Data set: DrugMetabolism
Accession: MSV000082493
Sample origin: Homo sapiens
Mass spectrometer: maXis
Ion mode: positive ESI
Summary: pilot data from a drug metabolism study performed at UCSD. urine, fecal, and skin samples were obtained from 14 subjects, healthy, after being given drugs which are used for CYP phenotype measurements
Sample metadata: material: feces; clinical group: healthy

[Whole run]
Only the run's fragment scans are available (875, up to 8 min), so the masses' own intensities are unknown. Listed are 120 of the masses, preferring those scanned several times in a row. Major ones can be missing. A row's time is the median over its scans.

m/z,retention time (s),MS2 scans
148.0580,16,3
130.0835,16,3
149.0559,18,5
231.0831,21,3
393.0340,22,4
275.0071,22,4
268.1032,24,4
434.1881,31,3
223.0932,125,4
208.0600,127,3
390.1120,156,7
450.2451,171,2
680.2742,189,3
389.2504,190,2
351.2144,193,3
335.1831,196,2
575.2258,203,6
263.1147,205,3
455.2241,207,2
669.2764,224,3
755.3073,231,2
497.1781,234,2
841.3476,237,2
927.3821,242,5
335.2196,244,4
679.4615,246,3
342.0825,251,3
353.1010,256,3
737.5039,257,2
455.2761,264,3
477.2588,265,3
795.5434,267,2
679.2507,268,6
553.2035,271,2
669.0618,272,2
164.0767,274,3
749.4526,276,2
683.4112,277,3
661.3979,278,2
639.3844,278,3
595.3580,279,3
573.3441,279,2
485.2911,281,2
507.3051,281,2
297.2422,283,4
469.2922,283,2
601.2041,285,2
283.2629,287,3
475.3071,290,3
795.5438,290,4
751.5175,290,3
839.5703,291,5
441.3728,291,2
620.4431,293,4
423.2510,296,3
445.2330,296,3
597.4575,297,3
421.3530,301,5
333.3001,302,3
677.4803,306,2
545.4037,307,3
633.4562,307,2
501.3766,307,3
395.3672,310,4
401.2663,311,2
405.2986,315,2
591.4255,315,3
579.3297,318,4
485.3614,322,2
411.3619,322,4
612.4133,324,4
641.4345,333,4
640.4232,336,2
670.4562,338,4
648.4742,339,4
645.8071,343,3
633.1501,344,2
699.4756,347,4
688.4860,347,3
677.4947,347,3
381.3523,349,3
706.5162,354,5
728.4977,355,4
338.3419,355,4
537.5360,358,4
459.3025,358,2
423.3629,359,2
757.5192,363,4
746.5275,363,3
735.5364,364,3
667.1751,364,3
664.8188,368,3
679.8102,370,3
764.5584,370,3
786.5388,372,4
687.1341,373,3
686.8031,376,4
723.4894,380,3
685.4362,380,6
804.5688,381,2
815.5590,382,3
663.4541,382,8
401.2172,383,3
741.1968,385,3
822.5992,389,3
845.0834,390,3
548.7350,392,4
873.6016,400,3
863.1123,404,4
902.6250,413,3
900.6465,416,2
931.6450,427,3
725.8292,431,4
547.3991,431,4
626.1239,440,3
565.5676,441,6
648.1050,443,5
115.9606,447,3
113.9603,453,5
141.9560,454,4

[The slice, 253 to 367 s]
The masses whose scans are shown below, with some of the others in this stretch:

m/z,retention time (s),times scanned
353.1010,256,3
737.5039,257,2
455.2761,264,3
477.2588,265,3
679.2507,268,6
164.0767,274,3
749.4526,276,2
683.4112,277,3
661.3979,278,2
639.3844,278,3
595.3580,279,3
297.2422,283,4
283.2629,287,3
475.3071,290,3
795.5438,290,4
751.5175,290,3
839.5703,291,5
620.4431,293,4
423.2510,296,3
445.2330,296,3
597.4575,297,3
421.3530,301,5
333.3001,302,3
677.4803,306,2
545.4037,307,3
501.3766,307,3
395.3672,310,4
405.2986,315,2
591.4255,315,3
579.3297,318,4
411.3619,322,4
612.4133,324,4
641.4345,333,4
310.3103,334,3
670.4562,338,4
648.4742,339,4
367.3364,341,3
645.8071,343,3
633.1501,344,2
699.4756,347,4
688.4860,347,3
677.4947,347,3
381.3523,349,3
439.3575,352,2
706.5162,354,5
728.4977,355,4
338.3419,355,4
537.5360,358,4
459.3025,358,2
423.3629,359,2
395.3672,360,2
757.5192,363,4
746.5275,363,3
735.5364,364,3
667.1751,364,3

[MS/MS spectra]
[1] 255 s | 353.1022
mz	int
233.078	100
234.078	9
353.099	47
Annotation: C18H18NaO6+; most likely C18H18O6 as [M+Na]+. No structure assigned. This scan alone may not settle the call.
Candidates for C18H18O6 [M+Na]+, with the chance of each:
4-(2-hydroxybenzoyl)oxybutyl 2-hydroxybenzoate, O=C(OCCCCOC(=O)c1ccccc1O)c1ccccc1O (in silico), p=14%
3-(2-hydroxybenzoyl)oxybutyl 2-hydroxybenzoate, CC(CCOC(=O)c1ccccc1O)OC(=O)c1ccccc1O, p=5%
none of these, p=81%

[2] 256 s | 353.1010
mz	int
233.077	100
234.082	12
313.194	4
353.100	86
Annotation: C18H18NaO6+; most likely C18H18O6 as [M+Na]+. No structure assigned. This scan alone may not settle the call.
Candidates for C18H18O6 [M+Na]+, with the chance of each:
O=C(OCCOCCOC(=O)c1ccccc1O)c1ccccc1 (in silico), p=18%
none of these, p=82%
Peak formulas, by exact mass:
233.077 C11H14NaO4+ (C7H4O2 lost)
353.100 C18H18NaO6+ (precursor)

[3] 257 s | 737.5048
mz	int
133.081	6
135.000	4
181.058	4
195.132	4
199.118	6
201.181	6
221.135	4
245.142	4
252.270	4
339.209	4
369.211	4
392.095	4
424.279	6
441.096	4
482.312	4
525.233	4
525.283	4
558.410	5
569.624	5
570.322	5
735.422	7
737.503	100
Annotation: Tentative composition C36H74NaO13+. Another ion of the same compound would help confirm this.

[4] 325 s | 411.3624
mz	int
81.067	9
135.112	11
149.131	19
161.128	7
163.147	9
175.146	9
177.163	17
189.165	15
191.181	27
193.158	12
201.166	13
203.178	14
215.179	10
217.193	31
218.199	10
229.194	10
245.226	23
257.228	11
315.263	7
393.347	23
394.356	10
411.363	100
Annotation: Tentative composition C29H47O+.
Peak formulas, by exact mass:
149.131 C11H17+
163.147 C12H19+
175.146 C13H19+
177.163 C13H21+
193.158 C13H21O+
203.178 C15H23+
215.179 C16H23+ (C13H24O lost)
217.193 C16H25+ (C13H22O lost)
229.194 C17H25+ (C12H22O lost)
245.226 C18H29+ (C11H18O lost)
257.228 C19H29+ (C10H18O lost)
315.263 C22H35O+ (C7H12 lost)
393.347 C29H45+ (H2O lost)
411.363 C29H47O+ (precursor)

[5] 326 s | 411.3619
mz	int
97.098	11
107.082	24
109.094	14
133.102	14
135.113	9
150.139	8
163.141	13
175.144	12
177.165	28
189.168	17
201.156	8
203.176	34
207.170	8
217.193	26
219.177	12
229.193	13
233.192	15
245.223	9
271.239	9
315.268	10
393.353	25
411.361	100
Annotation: Tentative composition C29H47O+.

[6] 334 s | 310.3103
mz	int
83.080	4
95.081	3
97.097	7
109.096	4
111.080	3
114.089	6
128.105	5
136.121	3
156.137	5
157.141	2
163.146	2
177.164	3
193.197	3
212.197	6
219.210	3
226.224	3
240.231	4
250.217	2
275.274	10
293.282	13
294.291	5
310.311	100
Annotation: A weak lead: FA 20:1 amide, C20H39NO, [M+H]+.

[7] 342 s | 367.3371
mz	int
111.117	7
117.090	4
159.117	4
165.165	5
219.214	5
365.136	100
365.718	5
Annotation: Tentative composition C27H43+. This scan alone may not settle the call. Some main peaks are unassigned, so the spectrum may be mixed.

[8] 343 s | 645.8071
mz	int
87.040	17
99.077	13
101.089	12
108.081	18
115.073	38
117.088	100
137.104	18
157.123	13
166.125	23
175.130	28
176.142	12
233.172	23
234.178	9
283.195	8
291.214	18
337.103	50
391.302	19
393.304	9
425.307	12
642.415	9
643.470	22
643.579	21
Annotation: By mass alone: 108.081 C7H10N+.

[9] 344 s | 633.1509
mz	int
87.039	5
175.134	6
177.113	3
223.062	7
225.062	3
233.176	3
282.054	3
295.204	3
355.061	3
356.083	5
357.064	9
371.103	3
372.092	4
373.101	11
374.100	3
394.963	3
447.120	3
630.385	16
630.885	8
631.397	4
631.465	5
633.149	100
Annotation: Unknown.

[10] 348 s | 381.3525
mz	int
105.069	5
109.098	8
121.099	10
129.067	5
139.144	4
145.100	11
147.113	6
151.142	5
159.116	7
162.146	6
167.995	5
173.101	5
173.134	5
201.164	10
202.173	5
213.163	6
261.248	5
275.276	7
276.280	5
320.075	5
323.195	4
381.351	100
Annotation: Tentative composition C28H45+. This scan alone may not settle the call.

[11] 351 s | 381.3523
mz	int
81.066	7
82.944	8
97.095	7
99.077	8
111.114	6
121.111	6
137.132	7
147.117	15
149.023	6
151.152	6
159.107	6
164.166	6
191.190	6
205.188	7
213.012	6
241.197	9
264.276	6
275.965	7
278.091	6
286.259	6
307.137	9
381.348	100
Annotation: Tentative composition C28H45+. This scan alone may not settle the call.

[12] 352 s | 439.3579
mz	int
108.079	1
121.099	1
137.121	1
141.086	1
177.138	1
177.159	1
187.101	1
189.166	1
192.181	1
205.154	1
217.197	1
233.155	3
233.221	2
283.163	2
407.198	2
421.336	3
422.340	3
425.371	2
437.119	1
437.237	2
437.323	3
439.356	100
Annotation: Tentative composition C30H47O2+. This scan alone may not settle the call.

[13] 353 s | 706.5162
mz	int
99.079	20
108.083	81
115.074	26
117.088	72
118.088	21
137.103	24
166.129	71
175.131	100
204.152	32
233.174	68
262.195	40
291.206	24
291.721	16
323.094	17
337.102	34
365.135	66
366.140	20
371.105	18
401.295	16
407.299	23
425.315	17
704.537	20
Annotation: Tentative composition C41H73NO6P+. Another ion of the same compound would help confirm this.

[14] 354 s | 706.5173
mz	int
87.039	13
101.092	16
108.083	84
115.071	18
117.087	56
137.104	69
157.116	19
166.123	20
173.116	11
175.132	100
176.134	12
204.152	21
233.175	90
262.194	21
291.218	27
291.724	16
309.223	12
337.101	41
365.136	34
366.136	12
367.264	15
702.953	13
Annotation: Tentative composition C41H73NO6P+. Another ion of the same compound would help confirm this.

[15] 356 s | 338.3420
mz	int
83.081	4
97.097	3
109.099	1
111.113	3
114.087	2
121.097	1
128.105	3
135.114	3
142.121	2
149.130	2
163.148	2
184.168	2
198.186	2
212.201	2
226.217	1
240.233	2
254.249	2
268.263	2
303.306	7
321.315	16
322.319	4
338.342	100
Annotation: A weak lead: FA 22:1 amide, C22H43NO, [M+H]+.
Peak formulas, by exact mass:
142.121 C8H16NO+ (C14H28 lost)
163.148 C12H19+
184.168 C11H22NO+ (C11H22 lost)
198.186 C12H24NO+ (C10H20 lost)
212.201 C13H26NO+ (C9H18 lost)
226.217 C14H28NO+ (C8H16 lost)
240.233 C15H30NO+ (C7H14 lost)
254.249 C16H32NO+ (C6H12 lost)
268.263 C17H34NO+ (C5H10 lost)
303.306 C22H39+ (H2O + NH3 lost)
321.315 C22H41O+ (NH3 lost)
338.342 C22H44NO+ (precursor)

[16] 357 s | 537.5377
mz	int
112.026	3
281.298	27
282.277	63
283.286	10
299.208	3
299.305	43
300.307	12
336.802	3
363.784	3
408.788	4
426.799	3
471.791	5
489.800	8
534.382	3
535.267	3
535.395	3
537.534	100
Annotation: Tentatively N-[2-(hexadecanoylamino)ethyl]hexadecanamide, CCCCCCCCCCCCCCCC(=O)NCCNC(=O)CCCCCCCCCCCCCCC or a related isomer (C34H68N2O2, [M+H]+). This scan alone may not settle the call.
Peak formulas, by exact mass:
282.277 C18H36NO+
299.305 C18H39N2O+
537.534 C34H69N2O2+ (precursor)

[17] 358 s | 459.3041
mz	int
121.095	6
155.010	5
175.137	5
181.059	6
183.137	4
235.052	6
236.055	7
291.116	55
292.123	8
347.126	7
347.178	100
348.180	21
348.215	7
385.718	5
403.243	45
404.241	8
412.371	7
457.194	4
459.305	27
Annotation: Tentative composition C30H39N2O2+. This scan alone may not settle the call.

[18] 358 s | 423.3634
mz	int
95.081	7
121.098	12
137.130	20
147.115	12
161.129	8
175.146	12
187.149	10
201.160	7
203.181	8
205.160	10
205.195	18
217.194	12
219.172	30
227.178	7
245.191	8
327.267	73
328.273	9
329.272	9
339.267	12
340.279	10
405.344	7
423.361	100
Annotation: C30H47O+; most likely C30H46O as [M+H]+. No structure assigned.
Peak formulas, by exact mass:
147.115 C11H15+
175.146 C13H19+
187.149 C14H19+
205.160 C14H21O+
205.195 C15H25+
217.194 C16H25+
219.172 C15H23O+
227.178 C17H23+ (C13H24O lost)
245.191 C17H25O+ (C13H22 lost)
327.267 C23H35O+ (C7H12 lost)
339.267 C24H35O+ (C6H12 lost)
423.361 C30H47O+ (precursor)

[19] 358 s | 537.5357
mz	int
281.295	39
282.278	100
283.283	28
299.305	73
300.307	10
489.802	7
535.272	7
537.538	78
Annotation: Tentatively N-[2-(hexadecanoylamino)ethyl]hexadecanamide, CCCCCCCCCCCCCCCC(=O)NCCNC(=O)CCCCCCCCCCCCCCC or a related isomer (C34H68N2O2, [M+H]+). Class: Fatty Acyls.
Peak formulas, by exact mass:
281.295 C18H37N2+
282.278 C18H36NO+
299.305 C18H39N2O+
537.538 C34H69N2O2+ (precursor)

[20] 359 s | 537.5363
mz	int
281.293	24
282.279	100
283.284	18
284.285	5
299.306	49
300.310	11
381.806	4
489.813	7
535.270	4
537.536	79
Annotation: Tentatively N-[2-(hexadecanoylamino)ethyl]hexadecanamide, CCCCCCCCCCCCCCCC(=O)NCCNC(=O)CCCCCCCCCCCCCCC or a related isomer (C34H68N2O2, [M+H]+). Class: Fatty Acyls.
Peak formulas, by exact mass:
281.293 C18H37N2+
282.279 C18H36NO+
299.306 C18H39N2O+
537.536 C34H69N2O2+ (precursor)

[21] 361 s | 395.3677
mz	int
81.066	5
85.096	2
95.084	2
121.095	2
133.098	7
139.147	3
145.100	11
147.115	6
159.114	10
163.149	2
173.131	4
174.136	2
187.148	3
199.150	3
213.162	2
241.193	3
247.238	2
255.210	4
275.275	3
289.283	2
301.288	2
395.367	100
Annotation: Tentative composition C29H47+.
Candidates, with the chance of each:
Ikshusterol, CCC(CCC(C)C1CCC2C3C(O)C=C4CC(O)CCC4(C)C3CCC12C)C(C)C as [M+H-2H2O]+, p=19%
CCC(CCC(C)C1CCC2C3C=CC4=CC=CCC4(C)C3CCC12C)C(C)C as [M+H]+, p=10%
CCC(C=CC(C)C1CCC2C3CC=C4CC=CCC4(C)C3CCC12C)C(C)C as [M+H]+, p=7%
none of these, p=64%
Peak formulas, by exact mass:
95.084 C7H11+
139.147 C10H19+
145.100 C11H13+
147.115 C11H15+
163.149 C12H19+
173.131 C13H17+
187.148 C14H19+
213.162 C16H21+ (C13H26 lost)
241.193 C18H25+ (C11H22 lost)
247.238 C18H31+ (C11H16 lost)
255.210 C19H27+ (C10H20 lost)
275.275 C20H35+ (C9H12 lost)
301.288 C22H37+ (C7H10 lost)
395.367 C29H47+ (precursor)

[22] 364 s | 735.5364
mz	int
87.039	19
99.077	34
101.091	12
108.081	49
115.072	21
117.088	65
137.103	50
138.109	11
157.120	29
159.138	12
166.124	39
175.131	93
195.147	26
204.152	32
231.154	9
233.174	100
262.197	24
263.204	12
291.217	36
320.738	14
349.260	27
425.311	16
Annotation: By mass alone: 108.081 C7H10N+.

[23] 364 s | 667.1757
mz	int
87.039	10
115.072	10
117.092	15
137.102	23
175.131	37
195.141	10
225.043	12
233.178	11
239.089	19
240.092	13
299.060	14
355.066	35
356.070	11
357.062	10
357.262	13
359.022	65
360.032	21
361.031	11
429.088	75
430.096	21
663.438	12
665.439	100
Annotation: Likely siloxane background ion. This scan alone may not settle the call.

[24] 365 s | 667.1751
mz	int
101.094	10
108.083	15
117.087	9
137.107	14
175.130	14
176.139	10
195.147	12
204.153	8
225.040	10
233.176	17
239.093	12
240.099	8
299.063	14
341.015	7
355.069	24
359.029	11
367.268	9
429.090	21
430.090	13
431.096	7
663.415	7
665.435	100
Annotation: Likely siloxane background ion. This scan alone may not settle the call.

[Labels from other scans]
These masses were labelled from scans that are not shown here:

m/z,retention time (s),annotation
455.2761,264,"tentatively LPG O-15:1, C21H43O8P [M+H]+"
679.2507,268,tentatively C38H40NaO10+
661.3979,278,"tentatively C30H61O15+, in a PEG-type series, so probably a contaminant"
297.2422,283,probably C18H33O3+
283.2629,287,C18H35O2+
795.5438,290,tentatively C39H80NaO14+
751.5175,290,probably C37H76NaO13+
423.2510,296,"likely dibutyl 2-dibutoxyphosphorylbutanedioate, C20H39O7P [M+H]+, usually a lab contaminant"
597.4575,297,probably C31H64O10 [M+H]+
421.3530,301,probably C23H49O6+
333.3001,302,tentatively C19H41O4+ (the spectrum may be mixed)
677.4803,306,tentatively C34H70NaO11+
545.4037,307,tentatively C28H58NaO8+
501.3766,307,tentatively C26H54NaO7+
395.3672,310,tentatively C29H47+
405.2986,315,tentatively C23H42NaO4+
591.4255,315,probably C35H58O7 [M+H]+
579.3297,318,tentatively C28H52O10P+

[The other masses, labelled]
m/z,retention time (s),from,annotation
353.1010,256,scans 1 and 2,probably C18H18O6 [M+Na]+
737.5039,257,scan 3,tentatively C36H74NaO13+
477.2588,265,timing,probably [M+Na]+ of the molecule that gives 455.2761 (tentatively LPG O-15:1)
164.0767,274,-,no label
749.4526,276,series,"likely an ethoxylated polymer, in a series with steps of C2H4O"
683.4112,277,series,"likely an ethoxylated polymer, in a series with steps of C2H4O"
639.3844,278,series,"likely an ethoxylated polymer, in a series with steps of C2H4O"
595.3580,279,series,"likely an ethoxylated polymer, in a series with steps of C2H4O"
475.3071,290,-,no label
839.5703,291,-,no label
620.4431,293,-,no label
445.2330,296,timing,"probably [M+Na]+ of the molecule that gives 423.2510 (likely dibutyl 2-dibutoxyphosphorylbutanedioate), usually a lab contaminant"
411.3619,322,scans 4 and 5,tentatively C29H47O+
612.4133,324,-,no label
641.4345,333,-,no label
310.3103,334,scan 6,"tentatively FA 20:1 amide, C20H39NO [M+H]+"
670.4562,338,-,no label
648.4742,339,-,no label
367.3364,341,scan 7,tentatively C27H43+ (the spectrum may be mixed)
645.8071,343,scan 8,no label
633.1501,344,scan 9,no label
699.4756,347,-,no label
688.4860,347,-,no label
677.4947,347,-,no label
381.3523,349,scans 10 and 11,tentatively C28H45+
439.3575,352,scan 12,tentatively C30H47O2+
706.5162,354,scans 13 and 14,tentatively C41H73NO6P+
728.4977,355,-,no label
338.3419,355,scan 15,"tentatively FA 22:1 amide, C22H43NO [M+H]+, usually a lab contaminant"
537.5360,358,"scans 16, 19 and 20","tentatively N-[2-(hexadecanoylamino)ethyl]hexadecanamide or an isomer, C34H68N2O2 [M+H]+, usually a lab contaminant"
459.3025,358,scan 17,tentatively C30H39N2O2+
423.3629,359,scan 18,probably C30H46O [M+H]+
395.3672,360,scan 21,tentatively C29H47+
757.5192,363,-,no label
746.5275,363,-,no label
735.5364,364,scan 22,no label
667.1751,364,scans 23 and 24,probably a siloxane background ion

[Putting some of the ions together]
- At 264 s, 2 masses probably come from one molecule, tentatively LPG O-15:1 (C21H43O8P): 455.2761 [M+H]+ and 477.2588 [M+Na]+.
- At 296 s, 2 masses probably come from one molecule, likely dibutyl 2-dibutoxyphosphorylbutanedioate (C20H39O7P), usually a lab contaminant: 423.2510 [M+H]+ and 445.2330 [M+Na]+.